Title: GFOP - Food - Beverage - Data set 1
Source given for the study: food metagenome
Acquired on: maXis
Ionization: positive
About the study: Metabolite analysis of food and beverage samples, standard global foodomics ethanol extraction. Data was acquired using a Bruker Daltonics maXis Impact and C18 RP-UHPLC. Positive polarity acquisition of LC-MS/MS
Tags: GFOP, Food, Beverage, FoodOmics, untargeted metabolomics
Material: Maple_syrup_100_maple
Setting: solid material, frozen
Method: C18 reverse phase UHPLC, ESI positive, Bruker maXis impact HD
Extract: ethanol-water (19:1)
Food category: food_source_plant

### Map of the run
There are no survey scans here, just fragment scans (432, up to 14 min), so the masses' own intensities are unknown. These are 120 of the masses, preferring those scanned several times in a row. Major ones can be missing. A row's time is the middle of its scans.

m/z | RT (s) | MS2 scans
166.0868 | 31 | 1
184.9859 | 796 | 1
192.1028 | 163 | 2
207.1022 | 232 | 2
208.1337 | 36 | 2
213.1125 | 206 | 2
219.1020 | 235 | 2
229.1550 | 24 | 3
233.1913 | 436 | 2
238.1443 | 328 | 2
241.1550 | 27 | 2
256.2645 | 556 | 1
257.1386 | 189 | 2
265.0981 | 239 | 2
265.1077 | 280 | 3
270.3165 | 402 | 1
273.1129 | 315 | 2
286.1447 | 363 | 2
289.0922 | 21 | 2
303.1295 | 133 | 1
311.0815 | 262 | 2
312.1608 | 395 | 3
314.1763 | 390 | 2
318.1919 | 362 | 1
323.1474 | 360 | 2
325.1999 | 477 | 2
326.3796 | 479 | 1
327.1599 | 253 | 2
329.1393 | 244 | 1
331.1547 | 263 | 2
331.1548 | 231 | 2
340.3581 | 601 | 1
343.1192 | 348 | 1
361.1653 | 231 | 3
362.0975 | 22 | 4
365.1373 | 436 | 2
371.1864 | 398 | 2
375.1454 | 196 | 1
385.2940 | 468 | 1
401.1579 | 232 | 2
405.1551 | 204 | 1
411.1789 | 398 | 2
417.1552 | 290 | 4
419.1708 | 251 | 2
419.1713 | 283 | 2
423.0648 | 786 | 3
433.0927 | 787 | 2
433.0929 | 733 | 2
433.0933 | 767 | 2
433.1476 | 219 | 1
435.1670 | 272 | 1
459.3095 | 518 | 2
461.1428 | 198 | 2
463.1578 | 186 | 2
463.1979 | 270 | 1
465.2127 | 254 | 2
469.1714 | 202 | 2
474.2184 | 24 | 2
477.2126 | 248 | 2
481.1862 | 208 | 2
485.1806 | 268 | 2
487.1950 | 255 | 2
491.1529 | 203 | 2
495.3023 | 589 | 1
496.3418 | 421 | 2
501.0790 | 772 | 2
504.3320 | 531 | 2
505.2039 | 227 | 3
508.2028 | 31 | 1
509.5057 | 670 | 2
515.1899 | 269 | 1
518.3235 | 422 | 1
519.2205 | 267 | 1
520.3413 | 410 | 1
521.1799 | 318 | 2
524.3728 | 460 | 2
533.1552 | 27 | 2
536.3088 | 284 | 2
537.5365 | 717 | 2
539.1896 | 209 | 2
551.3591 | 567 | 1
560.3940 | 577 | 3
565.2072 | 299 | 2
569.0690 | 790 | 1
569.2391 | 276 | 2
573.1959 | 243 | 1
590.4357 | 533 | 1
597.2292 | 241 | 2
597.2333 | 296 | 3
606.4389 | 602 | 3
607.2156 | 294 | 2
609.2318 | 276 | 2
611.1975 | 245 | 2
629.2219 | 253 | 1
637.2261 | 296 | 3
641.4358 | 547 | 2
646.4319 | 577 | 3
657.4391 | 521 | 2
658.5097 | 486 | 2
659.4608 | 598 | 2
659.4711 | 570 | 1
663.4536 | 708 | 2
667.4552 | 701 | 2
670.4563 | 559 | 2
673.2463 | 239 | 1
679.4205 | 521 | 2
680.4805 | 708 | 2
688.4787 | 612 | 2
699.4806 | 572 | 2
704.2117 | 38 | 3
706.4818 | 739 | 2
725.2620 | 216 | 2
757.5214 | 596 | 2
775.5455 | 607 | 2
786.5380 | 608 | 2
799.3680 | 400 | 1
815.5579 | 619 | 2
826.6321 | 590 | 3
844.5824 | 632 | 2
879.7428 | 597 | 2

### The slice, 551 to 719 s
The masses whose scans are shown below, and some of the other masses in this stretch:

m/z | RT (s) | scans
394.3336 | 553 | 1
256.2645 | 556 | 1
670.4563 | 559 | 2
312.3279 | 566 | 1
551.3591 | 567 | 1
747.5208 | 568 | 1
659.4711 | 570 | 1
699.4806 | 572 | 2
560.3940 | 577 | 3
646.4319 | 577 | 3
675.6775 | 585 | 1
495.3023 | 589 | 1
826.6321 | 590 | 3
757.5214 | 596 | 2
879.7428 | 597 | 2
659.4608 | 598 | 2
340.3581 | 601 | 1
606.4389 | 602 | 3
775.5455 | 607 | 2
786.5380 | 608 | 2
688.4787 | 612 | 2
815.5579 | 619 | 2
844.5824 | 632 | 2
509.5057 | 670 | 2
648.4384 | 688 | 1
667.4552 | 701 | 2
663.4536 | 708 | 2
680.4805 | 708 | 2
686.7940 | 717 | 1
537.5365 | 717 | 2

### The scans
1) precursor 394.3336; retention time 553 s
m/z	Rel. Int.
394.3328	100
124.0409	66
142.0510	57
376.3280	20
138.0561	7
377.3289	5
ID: Low-mass fragments fit 142.0510 C6H8NO3+, 138.0561 C7H8NO2+. No confident formula. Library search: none.

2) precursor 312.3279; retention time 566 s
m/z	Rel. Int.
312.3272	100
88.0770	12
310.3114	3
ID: Ion formula C20H42NO+; adduct and structure open. A better scan would help confirm this.
Annotated peaks: m/z 88.0770 C4H10NO+; m/z 312.3272 C20H42NO+ precursor

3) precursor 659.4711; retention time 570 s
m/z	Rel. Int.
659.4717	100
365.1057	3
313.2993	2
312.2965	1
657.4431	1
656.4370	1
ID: Ion formula C34H68NaO10+; adduct and structure open. Another ion of the same compound would help confirm this.

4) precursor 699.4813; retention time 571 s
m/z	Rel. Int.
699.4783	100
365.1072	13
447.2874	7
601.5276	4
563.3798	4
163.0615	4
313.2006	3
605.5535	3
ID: Best ion formula, uncertain: C39H70O8P+. What was isolated is the M+2 isotope of that ion.

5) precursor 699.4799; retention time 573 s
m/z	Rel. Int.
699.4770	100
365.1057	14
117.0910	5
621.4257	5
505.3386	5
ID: Best ion formula, uncertain: C39H70O8P+. What was isolated is the M+2 isotope of that ion.

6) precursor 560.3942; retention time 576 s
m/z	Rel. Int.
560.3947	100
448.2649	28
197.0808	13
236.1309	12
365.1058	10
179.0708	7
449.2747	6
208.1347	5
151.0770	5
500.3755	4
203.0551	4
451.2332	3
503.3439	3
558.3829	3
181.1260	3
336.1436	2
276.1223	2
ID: Best ion formula, uncertain: C31H55NNaO6+. A better scan would help confirm this.

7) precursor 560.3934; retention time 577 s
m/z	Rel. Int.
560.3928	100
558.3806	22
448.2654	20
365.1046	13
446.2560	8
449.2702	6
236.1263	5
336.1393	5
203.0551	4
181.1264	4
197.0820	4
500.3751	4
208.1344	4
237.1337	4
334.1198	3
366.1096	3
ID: Best ion formula, uncertain: C31H55NNaO6+. A better scan would help confirm this.

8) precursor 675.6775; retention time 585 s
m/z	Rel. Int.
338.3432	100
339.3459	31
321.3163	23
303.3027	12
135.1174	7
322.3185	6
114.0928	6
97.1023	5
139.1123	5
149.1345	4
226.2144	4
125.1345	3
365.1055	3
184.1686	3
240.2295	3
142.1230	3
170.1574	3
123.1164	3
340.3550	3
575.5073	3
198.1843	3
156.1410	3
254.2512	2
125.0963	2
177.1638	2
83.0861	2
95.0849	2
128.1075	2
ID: A weak lead: FA 22:1 amide, C22H43NO, [2M+H]+. Another ion of the same compound would help confirm this.
Annotated peaks: m/z 97.1023 C7H13+; m/z 114.0928 C6H12NO+; m/z 135.1174 C10H15+; m/z 139.1123 C9H15O+; m/z 303.3027 C17H39N2O2+; m/z 321.3163 C22H41O+; m/z 338.3432 C22H44NO+

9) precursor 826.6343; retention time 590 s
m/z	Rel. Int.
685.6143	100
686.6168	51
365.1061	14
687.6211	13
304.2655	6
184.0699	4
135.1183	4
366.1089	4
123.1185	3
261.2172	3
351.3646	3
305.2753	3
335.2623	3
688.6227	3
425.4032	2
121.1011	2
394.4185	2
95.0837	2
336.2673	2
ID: phosphatidylethanolamine; PE 42:3; C47H88NO8P; [M+H]+.
Annotated peaks: m/z 304.2655 C20H34NO+; m/z 685.6143 C45H81O4+

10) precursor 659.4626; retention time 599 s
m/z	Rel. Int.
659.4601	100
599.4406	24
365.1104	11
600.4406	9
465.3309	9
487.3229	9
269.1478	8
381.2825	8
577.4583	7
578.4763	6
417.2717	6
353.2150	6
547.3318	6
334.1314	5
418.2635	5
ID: Best ion formula, uncertain: C36H64N2NaO7+.
Annotated peaks: m/z 269.1478 C11H22N2NaO4+; m/z 334.1314 C17H20NO6+; m/z 353.2150 C26H27N+•; m/z 465.3309 C24H46N2NaO5+; m/z 599.4406 C34H60N2NaO5+ (C2H4O2 lost); m/z 600.4406 C35H61NaO6+•; m/z 659.4601 C36H64N2NaO7+ precursor

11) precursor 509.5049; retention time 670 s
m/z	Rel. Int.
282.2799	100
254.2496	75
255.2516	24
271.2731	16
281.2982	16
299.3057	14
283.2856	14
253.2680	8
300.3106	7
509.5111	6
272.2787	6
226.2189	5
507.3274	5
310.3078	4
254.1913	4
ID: Ranked ion formulas (unconfirmed): C32H65N2O2+, score 0.37. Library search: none.

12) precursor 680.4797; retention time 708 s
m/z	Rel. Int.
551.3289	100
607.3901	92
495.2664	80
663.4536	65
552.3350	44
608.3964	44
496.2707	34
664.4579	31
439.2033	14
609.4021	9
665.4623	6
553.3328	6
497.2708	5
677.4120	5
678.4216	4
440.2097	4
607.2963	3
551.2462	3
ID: Best ion formula, uncertain: C42H67NO4P+. A better scan would help confirm this.

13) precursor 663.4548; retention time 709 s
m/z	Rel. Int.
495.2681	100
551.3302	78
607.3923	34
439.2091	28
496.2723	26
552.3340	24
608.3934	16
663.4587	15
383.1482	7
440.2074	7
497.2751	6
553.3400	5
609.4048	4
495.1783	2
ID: [M+H]+ of Tris(2,4-di-tert-butylphenyl)phosphate (C42H63O4P); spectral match. CC(C)(C)c1ccc(OP(=O)(Oc2ccc(C(C)(C)C)cc2C(C)(C)C)Oc2ccc(C(C)(C)C)cc2C(C)(C)C)c(C(C)(C)C)c1.
Annotated peaks: m/z 495.2681 C30H40O4P+; m/z 551.3302 C34H48O4P+; m/z 607.3923 C38H56O4P+ (C4H8 lost); m/z 663.4587 C42H64O4P+ precursor

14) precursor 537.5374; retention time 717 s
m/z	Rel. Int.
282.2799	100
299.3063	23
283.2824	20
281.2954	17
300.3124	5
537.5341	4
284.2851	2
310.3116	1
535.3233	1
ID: Tentatively N-[2-(hexadecanoylamino)ethyl]hexadecanamide, CCCCCCCCCCCCCCCC(=O)NCCNC(=O)CCCCCCCCCCCCCCC or a related isomer (C34H68N2O2, [M+H]+).
Annotated peaks: m/z 281.2954 C18H37N2+; m/z 282.2799 C18H36NO+; m/z 299.3063 C18H39N2O+; m/z 537.5341 C34H69N2O2+ precursor

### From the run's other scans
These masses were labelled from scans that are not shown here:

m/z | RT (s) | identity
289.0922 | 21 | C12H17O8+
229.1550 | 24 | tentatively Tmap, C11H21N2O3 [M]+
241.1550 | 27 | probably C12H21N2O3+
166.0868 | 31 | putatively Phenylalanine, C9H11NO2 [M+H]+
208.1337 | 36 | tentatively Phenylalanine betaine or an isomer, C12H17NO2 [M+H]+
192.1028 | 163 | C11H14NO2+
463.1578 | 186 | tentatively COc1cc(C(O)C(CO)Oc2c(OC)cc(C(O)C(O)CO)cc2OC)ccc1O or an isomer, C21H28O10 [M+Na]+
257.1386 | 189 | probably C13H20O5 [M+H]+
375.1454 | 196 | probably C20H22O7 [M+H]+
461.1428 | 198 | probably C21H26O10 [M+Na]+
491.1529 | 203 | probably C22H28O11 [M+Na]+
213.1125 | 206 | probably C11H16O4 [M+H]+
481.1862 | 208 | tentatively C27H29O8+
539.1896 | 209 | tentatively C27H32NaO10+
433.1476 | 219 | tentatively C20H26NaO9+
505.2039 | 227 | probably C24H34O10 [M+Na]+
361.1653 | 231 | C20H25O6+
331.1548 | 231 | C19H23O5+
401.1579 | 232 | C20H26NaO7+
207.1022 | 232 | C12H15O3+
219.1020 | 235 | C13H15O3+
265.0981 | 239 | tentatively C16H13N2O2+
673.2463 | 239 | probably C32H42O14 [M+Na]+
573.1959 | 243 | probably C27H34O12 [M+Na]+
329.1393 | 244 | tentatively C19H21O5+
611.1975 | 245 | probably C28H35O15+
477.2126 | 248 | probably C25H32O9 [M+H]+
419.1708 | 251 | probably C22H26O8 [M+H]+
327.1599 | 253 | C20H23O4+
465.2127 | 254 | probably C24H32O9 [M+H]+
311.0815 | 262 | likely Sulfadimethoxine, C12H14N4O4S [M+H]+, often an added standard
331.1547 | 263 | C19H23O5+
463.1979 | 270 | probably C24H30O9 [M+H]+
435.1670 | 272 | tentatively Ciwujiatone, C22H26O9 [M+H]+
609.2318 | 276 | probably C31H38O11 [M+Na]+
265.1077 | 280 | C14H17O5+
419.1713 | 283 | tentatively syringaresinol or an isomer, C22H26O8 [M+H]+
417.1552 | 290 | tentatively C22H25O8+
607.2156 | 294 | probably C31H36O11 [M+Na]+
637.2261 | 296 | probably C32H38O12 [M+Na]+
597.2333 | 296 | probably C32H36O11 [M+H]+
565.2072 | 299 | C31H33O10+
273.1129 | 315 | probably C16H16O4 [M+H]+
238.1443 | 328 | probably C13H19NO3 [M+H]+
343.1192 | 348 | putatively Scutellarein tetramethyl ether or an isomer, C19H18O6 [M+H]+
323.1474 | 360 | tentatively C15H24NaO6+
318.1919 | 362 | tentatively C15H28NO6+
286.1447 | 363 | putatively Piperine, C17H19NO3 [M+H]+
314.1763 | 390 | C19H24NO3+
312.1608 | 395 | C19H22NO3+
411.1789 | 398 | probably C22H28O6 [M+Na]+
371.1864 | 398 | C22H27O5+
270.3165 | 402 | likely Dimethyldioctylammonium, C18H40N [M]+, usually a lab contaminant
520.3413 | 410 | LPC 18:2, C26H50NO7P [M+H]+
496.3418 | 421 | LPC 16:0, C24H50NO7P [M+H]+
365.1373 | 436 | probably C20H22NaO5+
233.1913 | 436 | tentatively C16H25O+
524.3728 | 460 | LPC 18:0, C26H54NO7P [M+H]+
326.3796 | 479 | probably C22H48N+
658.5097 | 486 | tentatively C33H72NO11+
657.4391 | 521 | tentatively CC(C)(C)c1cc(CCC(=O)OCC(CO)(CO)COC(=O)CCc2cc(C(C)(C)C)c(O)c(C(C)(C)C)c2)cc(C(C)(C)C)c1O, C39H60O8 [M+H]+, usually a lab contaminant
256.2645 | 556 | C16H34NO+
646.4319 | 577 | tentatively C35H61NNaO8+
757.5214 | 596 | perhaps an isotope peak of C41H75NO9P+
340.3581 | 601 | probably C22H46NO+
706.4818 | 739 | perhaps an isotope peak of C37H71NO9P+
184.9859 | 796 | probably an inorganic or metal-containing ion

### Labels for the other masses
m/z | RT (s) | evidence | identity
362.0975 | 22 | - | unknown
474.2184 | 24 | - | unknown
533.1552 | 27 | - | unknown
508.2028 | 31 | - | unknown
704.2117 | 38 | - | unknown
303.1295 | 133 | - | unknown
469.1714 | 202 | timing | probably [M+H]+ of the molecule that gives 491.1529 (C22H28O11)
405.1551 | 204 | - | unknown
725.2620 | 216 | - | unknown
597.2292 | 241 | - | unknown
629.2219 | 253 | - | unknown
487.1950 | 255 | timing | probably [M+Na]+ of the molecule that gives 465.2127 (C24H32O9)
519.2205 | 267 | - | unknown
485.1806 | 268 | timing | probably [M+Na]+ of the molecule that gives 463.1979 (C24H30O9)
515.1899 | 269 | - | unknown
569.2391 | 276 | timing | probably [M+H-H2O]+ of the molecule that gives 609.2318 (C31H38O11)
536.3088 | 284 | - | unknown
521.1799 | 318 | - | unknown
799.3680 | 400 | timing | probably [2M+Na]+ of the molecule that gives 411.1789 (C22H28O6)
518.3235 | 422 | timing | probably [M+Na]+ of the molecule that gives 496.3418 (LPC 16:0)
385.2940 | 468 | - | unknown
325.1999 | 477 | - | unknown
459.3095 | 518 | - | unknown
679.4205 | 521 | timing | probably [M+Na]+ of the molecule that gives 657.4391 (C39H60O8), usually a lab contaminant
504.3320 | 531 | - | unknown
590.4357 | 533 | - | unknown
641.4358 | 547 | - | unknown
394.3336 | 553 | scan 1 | unknown
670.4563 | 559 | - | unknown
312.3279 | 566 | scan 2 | probably C20H42NO+
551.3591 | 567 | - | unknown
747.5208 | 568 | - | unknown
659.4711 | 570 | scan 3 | probably C34H68NaO10+
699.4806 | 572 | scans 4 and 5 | perhaps an isotope peak of C39H70O8P+
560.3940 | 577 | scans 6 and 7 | tentatively C31H55NNaO6+
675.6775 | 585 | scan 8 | tentatively FA 22:1 amide, C22H43NO [2M+H]+, usually a lab contaminant
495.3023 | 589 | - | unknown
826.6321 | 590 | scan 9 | PE 42:3, C47H88NO8P [M+H]+
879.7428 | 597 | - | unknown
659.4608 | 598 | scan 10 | tentatively C36H64N2NaO7+
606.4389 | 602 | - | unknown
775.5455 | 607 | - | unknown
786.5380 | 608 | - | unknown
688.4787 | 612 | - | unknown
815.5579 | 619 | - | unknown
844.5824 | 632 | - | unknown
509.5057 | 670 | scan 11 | unknown
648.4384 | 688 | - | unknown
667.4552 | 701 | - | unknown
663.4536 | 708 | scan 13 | putatively Tris(2,4-di-tert-butylphenyl)phosphate, C42H63O4P [M+H]+, usually a lab contaminant
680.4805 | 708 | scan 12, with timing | probably [M+NH4]+ of the molecule that gives 663.4536 (putatively Tris(2,4-di-tert-butylphenyl)phosphate), usually a lab contaminant
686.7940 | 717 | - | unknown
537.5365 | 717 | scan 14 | tentatively N-[2-(hexadecanoylamino)ethyl]hexadecanamide or an isomer, C34H68N2O2 [M+H]+, usually a lab contaminant
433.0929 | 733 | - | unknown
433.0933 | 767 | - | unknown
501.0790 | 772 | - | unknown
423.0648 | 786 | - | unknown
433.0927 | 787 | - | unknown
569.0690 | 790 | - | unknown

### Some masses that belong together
- At 203 s, 2 masses probably come from one molecule, C22H28O11: 491.1529 [M+Na]+ and 469.1714 [M+H]+.
- At 254 s, 2 masses probably come from one molecule, C24H32O9: 465.2127 [M+H]+ and 487.1950 [M+Na]+.
- At 270 s, 2 masses probably come from one molecule, C24H30O9: 463.1979 [M+H]+ and 485.1806 [M+Na]+.
- At 276 s, 2 masses probably come from one molecule, C31H38O11: 609.2318 [M+Na]+ and 569.2391 [M+H-H2O]+.
- At 398 s, 2 masses probably come from one molecule, C22H28O6: 411.1789 [M+Na]+ and 799.3680 [2M+Na]+.
- At 421 s, 2 masses probably come from one molecule, LPC 16:0 (C24H50NO7P): 496.3418 [M+H]+ and 518.3235 [M+Na]+.
- At 521 s, 2 masses probably come from one molecule, tentatively CC(C)(C)c1cc(CCC(=O)OCC(CO)(CO)COC(=O)CCc2cc(C(C)(C)C)c(O)c(C(C)(C)C)c2)cc(C(C)(C)C)c1O (C39H60O8), usually a lab contaminant: 657.4391 [M+H]+ and 679.4205 [M+Na]+.
- At 708 s, 2 masses probably come from one molecule, putatively Tris(2,4-di-tert-butylphenyl)phosphate (C42H63O4P), usually a lab contaminant: 663.4536 [M+H]+ and 680.4805 [M+NH4]+.